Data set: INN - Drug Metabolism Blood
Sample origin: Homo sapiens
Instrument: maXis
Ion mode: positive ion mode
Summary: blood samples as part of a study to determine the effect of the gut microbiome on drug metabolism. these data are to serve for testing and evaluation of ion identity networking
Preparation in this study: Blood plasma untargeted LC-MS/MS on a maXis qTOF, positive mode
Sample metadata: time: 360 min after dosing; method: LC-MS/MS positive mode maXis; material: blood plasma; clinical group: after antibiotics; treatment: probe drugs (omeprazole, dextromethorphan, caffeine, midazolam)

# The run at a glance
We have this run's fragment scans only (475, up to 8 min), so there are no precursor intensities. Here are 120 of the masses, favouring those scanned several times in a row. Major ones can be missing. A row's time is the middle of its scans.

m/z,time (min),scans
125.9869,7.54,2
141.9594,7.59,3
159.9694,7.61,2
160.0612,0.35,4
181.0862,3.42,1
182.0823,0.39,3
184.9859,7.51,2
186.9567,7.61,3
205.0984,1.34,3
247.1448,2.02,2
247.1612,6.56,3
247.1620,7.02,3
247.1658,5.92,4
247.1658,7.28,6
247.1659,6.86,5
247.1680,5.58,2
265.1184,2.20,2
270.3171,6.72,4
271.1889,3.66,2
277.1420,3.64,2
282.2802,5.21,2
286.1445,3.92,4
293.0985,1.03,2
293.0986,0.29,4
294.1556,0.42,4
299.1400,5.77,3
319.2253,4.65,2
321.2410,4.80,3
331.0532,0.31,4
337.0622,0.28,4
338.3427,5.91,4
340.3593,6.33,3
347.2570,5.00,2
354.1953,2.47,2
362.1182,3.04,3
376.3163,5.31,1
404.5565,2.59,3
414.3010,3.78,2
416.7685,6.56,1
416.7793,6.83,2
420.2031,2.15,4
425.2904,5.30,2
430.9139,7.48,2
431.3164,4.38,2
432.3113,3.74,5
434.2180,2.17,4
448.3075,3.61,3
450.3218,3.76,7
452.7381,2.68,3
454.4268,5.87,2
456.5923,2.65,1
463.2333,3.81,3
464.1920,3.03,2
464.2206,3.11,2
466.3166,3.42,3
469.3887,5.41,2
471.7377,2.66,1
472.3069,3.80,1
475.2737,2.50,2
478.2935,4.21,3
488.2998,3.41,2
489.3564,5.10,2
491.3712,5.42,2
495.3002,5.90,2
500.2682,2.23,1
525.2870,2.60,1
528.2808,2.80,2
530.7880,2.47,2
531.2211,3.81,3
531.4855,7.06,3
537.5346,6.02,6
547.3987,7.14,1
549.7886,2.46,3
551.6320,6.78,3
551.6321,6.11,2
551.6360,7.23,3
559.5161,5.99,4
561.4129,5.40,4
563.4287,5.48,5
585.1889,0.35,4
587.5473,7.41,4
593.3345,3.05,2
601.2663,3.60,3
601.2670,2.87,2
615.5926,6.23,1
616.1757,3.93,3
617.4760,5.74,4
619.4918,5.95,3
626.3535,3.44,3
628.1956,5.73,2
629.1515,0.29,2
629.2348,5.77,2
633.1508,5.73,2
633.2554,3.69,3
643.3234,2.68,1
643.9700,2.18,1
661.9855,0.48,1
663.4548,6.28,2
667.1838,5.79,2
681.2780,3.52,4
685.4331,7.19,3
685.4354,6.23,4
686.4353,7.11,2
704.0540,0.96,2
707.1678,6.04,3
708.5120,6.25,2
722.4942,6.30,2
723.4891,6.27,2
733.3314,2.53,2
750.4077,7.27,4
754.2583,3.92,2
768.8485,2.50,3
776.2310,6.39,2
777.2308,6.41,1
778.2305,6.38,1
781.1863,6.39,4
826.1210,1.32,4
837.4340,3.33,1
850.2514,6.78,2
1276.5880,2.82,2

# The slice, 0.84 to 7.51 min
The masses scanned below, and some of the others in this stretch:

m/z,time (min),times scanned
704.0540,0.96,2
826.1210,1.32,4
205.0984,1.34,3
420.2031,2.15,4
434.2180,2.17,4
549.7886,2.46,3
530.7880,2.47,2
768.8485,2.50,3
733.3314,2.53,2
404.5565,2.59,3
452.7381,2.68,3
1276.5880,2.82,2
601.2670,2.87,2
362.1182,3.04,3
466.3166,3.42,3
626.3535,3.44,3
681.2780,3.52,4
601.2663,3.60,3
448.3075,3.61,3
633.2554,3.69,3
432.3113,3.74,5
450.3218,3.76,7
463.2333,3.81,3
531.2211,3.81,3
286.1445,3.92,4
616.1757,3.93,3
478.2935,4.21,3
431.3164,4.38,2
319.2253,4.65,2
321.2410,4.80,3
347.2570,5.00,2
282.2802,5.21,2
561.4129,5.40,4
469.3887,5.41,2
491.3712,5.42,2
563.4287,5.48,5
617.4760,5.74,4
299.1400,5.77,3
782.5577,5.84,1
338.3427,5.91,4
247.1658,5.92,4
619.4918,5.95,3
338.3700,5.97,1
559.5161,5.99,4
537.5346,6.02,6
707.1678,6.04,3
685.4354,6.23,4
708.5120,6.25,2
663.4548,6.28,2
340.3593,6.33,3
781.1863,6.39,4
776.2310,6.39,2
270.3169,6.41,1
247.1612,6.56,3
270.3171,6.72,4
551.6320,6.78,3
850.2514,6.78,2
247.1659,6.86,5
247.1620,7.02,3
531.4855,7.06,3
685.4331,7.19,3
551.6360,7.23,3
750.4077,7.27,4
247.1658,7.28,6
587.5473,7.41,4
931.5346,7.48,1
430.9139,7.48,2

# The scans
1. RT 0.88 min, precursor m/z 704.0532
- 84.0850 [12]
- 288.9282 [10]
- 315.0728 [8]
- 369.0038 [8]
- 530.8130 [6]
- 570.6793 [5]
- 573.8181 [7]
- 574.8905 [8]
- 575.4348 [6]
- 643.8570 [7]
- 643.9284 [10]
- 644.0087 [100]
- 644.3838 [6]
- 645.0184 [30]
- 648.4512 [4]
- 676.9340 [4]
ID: Tentative formulas, best first: C18H21F3N3O23+ 0.99. The first would be C18H20F3N3O23 as [M+H]+. Under C18H21F3N3O23+: assigned product ions: 645.0184 C16H16F3N2O22+, 644.0087 C15H16F2N3O23+.

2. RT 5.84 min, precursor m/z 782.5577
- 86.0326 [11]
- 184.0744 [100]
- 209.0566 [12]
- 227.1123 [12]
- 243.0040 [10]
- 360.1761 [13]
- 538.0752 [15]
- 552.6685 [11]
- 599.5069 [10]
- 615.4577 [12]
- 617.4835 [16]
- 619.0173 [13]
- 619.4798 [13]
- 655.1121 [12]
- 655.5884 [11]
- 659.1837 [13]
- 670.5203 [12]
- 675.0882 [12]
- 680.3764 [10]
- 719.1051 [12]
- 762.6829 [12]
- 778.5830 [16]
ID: Ion formula probably C42H82NNaO8P+. A better scan would help confirm this.

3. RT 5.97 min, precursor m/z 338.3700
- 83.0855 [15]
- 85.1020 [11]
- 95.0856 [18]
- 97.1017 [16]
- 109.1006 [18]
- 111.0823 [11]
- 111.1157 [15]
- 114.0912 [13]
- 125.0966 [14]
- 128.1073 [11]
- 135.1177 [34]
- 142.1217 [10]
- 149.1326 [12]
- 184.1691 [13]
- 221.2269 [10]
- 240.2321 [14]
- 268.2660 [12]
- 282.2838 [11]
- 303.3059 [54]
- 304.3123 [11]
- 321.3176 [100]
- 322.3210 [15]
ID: Low-mass fragments fit 135.1177 C10H15+, 111.1157 C8H15+, 111.0823 C7H11O+, 97.1017 C7H13+, 85.1020 C6H13+, 83.0855 C6H11+.

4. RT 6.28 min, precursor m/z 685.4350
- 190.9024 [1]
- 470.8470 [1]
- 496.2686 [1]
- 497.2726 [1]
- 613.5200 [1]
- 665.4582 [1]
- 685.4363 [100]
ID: Ion formula C42H63NaO4P+; adduct and structure open. This ion alone may not settle the call.

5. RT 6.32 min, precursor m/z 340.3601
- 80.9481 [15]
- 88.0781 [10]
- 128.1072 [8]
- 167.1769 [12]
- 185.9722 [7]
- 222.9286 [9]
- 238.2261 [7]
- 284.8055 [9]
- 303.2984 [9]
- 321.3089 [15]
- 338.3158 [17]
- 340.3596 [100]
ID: Ion formula probably C22H46NO+. A better scan would help confirm this.

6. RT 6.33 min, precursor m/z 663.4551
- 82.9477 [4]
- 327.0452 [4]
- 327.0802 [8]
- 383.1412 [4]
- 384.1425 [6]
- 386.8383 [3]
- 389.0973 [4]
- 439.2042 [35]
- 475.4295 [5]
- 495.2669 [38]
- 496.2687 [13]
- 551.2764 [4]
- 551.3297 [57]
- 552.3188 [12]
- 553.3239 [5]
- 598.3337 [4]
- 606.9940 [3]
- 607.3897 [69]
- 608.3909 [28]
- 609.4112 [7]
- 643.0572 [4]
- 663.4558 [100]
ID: [M+H]+ of C42H63O4P. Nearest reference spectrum Tris(2,4-di-tert-butylphenyl)phosphate, CC(C)(C)c1ccc(OP(=O)(Oc2ccc(C(C)(C)C)cc2C(C)(C)C)Oc2ccc(C(C)(C)C)cc2C(C)(C)C)c(C(C)(C)C)c1; the fit is partial, so an isomer is as likely. Compound class: Organic acids and derivatives > Organic phosphoric acids and derivatives.
Peaks: 383.1412 C22H24O4P+ | 439.2042 C26H32O4P+ | 495.2669 C30H40O4P+ | 551.3297 C34H48O4P+ | 607.3897 C38H56O4P+ loss of C4H8 | 663.4558 precursor

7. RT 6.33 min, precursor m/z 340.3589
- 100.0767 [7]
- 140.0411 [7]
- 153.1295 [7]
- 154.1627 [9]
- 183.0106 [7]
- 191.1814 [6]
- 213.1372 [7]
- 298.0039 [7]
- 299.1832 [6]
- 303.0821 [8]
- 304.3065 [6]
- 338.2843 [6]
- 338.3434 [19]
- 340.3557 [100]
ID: Ion formula probably C22H46NO+. A better scan would help confirm this.

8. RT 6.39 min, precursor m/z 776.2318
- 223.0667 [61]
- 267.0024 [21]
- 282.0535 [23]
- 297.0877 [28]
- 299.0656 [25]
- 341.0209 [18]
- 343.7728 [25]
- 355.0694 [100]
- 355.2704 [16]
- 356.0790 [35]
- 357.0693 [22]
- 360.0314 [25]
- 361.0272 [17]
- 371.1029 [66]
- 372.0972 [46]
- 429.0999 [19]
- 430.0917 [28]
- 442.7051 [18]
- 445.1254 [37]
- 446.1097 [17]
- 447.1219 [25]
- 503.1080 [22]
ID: Reads as siloxane background ion. A better scan would help confirm this.

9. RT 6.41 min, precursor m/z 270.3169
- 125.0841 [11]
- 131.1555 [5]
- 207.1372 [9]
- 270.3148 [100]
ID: Ion formula probably C18H40N+. A better scan would help confirm this.

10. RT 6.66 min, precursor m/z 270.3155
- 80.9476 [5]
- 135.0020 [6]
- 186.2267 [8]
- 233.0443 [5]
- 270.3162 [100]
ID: Ion formula probably C18H40N+.

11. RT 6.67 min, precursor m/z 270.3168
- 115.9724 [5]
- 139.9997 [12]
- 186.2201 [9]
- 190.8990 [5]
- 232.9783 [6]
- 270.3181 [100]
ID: Ion formula probably C18H40N+.

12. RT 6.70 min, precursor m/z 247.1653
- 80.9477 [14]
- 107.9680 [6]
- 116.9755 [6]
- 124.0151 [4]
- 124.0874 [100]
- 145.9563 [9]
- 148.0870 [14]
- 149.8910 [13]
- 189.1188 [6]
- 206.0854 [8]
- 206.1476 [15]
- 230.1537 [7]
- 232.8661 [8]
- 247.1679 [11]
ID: Ion formula probably C12H19N6+. A better scan would help confirm this.
Peaks: 124.0874 C6H10N3+ | 148.0870 C8H10N3+ loss of C4H9N3 | 247.1679 precursor

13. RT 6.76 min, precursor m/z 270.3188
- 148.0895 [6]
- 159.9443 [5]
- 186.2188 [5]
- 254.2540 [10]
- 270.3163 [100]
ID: Ion formula C18H40N+; adduct and structure open. A better scan would help confirm this.

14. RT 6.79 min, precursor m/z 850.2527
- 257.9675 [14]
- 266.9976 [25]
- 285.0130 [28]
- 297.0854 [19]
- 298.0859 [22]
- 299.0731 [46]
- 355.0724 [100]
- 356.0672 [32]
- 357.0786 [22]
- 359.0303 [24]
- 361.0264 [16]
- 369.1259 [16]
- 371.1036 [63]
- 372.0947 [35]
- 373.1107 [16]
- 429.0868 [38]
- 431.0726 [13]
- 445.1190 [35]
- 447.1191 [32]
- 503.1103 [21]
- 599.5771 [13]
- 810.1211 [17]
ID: Reads as siloxane background ion. A better scan would help confirm this.

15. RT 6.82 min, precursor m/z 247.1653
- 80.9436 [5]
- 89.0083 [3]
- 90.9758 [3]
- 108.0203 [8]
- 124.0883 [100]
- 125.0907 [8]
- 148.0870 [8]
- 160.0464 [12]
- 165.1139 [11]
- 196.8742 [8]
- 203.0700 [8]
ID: Ion formula probably C12H19N6+. A better scan would help confirm this.
Peaks: 124.0883 C6H10N3+ | 148.0870 C8H10N3+ loss of C4H9N3 | 165.1139 C8H13N4+ loss of C4H6N2

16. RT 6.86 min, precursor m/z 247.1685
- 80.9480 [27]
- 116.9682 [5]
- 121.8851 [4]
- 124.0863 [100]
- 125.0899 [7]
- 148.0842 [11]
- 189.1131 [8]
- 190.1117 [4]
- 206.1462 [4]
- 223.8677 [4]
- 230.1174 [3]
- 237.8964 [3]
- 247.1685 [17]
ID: Ion formula probably C12H19N6+. A better scan would help confirm this.
Peaks: 124.0863 C6H10N3+ | 189.1131 C10H13N4+ loss of C2H6N2 | 247.1685 precursor

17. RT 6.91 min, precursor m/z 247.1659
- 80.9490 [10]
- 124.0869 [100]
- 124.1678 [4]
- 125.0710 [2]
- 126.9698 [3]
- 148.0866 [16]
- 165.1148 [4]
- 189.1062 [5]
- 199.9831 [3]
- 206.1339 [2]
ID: Ion formula probably C12H19N6+.
Peaks: 124.0869 C6H10N3+ | 148.0866 C8H10N3+ loss of C4H9N3 | 165.1148 C8H13N4+ loss of C4H6N2

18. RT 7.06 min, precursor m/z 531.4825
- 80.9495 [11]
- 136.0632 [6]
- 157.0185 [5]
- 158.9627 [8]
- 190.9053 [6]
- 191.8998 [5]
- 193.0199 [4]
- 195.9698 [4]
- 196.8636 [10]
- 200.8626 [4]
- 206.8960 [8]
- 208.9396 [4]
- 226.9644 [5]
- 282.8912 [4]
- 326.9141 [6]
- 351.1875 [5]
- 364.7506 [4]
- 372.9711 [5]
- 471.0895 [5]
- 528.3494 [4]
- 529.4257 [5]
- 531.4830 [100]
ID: Ion formula C32H64N2NaO2+; adduct and structure open. This ion alone may not settle the call.

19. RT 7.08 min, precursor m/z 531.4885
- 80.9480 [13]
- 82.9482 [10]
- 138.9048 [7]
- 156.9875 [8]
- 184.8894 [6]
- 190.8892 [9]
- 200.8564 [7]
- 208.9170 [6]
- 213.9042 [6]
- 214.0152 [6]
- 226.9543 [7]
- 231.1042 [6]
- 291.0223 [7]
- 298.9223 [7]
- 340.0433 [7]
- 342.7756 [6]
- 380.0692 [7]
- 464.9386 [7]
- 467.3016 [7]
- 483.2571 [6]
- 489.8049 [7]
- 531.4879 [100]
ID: Ion formula C32H64N2NaO2+; adduct and structure open. This ion alone may not settle the call.

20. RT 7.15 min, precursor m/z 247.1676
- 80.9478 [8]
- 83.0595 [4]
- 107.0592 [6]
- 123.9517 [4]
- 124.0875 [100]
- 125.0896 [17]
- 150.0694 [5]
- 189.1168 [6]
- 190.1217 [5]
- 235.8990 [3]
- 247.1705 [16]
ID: Ion formula probably C16H23O2+.

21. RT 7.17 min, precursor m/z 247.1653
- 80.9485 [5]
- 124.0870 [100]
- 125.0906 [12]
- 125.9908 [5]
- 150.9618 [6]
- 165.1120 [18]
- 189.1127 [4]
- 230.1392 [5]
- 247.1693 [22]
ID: Ion formula probably C12H19N6+.
Peaks: 124.0870 C6H10N3+ | 165.1120 C8H13N4+ loss of C4H6N2 | 189.1127 C10H13N4+ loss of C2H6N2 | 230.1392 C12H16N5+ loss of NH3 | 247.1693 precursor

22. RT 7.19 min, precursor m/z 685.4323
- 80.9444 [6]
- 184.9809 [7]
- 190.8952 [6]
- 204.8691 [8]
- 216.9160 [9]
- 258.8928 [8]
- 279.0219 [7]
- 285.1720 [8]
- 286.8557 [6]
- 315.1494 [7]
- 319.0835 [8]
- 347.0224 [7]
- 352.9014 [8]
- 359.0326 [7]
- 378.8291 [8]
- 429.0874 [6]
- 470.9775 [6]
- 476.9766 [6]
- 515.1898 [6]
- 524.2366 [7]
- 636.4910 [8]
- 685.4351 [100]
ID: Reads as siloxane background ion. A better scan would help confirm this.

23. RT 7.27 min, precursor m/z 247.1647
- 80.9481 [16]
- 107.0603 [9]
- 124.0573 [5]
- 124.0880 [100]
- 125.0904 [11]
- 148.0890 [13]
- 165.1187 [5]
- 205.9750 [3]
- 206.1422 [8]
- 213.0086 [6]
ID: Ion formula probably C12H19N6+. A better scan would help confirm this.
Peaks: 107.0603 C6H7N2+ | 124.0880 C6H10N3+ | 206.1422 C10H16N5+ loss of C2H3N

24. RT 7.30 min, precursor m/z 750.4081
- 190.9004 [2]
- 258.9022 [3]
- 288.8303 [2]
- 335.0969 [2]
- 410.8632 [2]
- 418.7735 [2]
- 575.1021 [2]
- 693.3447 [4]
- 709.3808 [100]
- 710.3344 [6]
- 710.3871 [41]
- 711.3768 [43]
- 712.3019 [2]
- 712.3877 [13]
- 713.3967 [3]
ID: Tentative formulas, best first: C39H60NO13+ 0.20.

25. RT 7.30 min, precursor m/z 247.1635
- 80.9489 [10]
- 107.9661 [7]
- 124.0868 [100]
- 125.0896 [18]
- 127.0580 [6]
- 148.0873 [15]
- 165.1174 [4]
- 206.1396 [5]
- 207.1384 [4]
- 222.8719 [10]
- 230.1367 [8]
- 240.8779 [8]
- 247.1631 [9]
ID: Possibly a dimer of the ion at 124.0868. Tentative formulas, best first: C11H23N2O4+ 0.35. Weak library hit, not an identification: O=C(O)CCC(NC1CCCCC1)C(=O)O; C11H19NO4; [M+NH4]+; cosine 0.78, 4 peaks.

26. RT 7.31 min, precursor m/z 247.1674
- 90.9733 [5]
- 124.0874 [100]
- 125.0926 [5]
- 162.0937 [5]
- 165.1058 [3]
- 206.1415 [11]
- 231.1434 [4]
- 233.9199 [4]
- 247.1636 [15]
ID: Ion formula probably C12H19N6+. A better scan would help confirm this.
Peaks: 124.0874 C6H10N3+ | 206.1415 C10H16N5+ loss of C2H3N

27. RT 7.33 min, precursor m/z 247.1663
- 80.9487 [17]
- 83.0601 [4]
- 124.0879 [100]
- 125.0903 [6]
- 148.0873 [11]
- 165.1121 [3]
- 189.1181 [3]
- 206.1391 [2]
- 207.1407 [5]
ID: Ion formula probably C12H19N6+. A better scan would help confirm this.
Peaks: 124.0879 C6H10N3+ | 148.0873 C8H10N3+ loss of C4H9N3

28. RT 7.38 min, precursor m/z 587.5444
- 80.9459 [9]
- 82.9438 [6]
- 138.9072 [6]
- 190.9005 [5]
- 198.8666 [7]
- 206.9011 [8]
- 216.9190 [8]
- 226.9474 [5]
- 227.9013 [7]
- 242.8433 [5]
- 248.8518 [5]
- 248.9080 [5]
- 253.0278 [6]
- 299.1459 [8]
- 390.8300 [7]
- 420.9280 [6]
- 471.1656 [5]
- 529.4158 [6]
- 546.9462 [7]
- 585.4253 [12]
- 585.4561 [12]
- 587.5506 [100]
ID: Ion formula C36H72N2NaO2+; adduct and structure open. This ion alone may not settle the call.

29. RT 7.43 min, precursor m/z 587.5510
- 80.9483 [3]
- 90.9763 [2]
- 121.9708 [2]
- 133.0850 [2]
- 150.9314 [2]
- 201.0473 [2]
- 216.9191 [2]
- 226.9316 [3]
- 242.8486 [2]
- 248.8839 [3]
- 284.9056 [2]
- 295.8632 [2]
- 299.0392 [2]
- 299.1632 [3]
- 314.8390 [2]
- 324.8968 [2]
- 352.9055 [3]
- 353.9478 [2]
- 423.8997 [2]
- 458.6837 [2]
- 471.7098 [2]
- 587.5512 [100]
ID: Ion formula C36H72N2NaO2+; adduct and structure open. This ion alone may not settle the call.

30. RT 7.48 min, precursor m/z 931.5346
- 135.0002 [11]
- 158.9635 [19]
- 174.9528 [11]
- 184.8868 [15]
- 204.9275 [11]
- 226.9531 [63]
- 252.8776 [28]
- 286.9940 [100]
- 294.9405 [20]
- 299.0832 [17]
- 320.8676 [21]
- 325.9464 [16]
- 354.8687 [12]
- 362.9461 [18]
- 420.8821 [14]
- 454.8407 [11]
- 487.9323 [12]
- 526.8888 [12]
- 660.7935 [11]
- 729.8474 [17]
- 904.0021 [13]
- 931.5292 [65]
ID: Ion formula probably C49H81NaO13P+. A better scan would help confirm this. Some main peaks are unassigned, so the spectrum may be mixed.

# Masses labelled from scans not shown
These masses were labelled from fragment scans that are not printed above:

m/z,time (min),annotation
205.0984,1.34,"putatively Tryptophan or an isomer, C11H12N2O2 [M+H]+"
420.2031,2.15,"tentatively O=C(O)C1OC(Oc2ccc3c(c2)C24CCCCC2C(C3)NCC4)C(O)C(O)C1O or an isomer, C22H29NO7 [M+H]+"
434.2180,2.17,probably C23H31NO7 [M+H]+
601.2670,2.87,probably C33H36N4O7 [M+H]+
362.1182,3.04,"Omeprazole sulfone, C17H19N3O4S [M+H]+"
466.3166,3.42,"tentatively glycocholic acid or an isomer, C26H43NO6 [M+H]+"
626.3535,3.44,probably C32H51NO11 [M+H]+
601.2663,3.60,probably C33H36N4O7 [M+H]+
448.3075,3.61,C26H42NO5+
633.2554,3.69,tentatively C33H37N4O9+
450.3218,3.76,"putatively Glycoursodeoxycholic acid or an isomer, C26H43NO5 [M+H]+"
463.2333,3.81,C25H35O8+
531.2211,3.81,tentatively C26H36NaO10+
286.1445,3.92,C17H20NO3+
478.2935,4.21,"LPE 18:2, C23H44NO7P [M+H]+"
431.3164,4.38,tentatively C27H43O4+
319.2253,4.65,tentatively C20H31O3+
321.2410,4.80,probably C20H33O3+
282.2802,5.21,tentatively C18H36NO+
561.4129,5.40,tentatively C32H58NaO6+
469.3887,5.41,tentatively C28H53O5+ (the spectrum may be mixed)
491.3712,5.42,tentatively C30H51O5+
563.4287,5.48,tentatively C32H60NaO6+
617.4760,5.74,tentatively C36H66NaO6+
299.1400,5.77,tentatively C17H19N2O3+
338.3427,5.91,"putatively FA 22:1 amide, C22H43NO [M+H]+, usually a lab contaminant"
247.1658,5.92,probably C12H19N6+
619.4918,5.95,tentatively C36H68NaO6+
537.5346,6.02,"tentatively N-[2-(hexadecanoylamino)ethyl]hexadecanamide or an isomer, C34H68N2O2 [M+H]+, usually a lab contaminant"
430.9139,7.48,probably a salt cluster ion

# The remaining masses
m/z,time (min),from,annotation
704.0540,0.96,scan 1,unknown
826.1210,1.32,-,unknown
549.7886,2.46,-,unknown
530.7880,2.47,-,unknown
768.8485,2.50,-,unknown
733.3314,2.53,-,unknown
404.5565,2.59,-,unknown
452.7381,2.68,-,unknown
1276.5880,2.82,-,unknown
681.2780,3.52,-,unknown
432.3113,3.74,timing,probably [M+H-H2O]+ of the molecule that gives 450.3218 (putatively Glycoursodeoxycholic acid or an isomer)
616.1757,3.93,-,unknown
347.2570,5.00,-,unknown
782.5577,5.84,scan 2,tentatively C42H82NNaO8P+
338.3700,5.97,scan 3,unknown
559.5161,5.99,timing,"probably [M+Na]+ of the molecule that gives 537.5346 (tentatively N-[2-(hexadecanoylamino)ethyl]hexadecanamide or an isomer), usually a lab contaminant"
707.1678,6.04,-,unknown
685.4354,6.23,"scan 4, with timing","probably [M+Na]+ of the molecule that gives 663.4548 (tentatively Tris(2,4-di-tert-butylphenyl)phosphate or an isomer), usually a lab contaminant"
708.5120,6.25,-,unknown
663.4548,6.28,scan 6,"tentatively Tris(2,4-di-tert-butylphenyl)phosphate or an isomer, C42H63O4P [M+H]+, usually a lab contaminant"
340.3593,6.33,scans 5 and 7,tentatively C22H46NO+
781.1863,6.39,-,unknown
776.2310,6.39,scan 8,probably a siloxane background ion
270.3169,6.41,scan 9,tentatively C18H40N+
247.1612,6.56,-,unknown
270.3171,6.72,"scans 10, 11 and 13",tentatively C18H40N+
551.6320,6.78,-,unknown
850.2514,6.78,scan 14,probably a siloxane background ion
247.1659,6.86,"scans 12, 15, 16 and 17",tentatively C12H19N6+
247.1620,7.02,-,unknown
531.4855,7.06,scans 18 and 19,probably C32H64N2NaO2+
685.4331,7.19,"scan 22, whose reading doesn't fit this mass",unknown
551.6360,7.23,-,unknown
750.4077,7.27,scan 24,unknown
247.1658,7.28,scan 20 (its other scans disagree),tentatively C16H23O2+
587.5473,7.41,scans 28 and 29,probably C36H72N2NaO2+
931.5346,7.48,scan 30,tentatively C49H81NaO13P+ (the spectrum may be mixed)

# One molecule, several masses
- At 3.76 min, 2 masses probably come from one molecule, putatively Glycoursodeoxycholic acid or an isomer (C26H43NO5): 450.3218 [M+H]+ and 432.3113 [M+H-H2O]+.
- At 6.02 min, 2 masses probably come from one molecule, tentatively N-[2-(hexadecanoylamino)ethyl]hexadecanamide or an isomer (C34H68N2O2), usually a lab contaminant: 537.5346 [M+H]+ and 559.5161 [M+Na]+.
- At 6.28 min, 2 masses probably come from one molecule, tentatively Tris(2,4-di-tert-butylphenyl)phosphate or an isomer (C42H63O4P), usually a lab contaminant: 663.4548 [M+H]+ and 685.4354 [M+Na]+.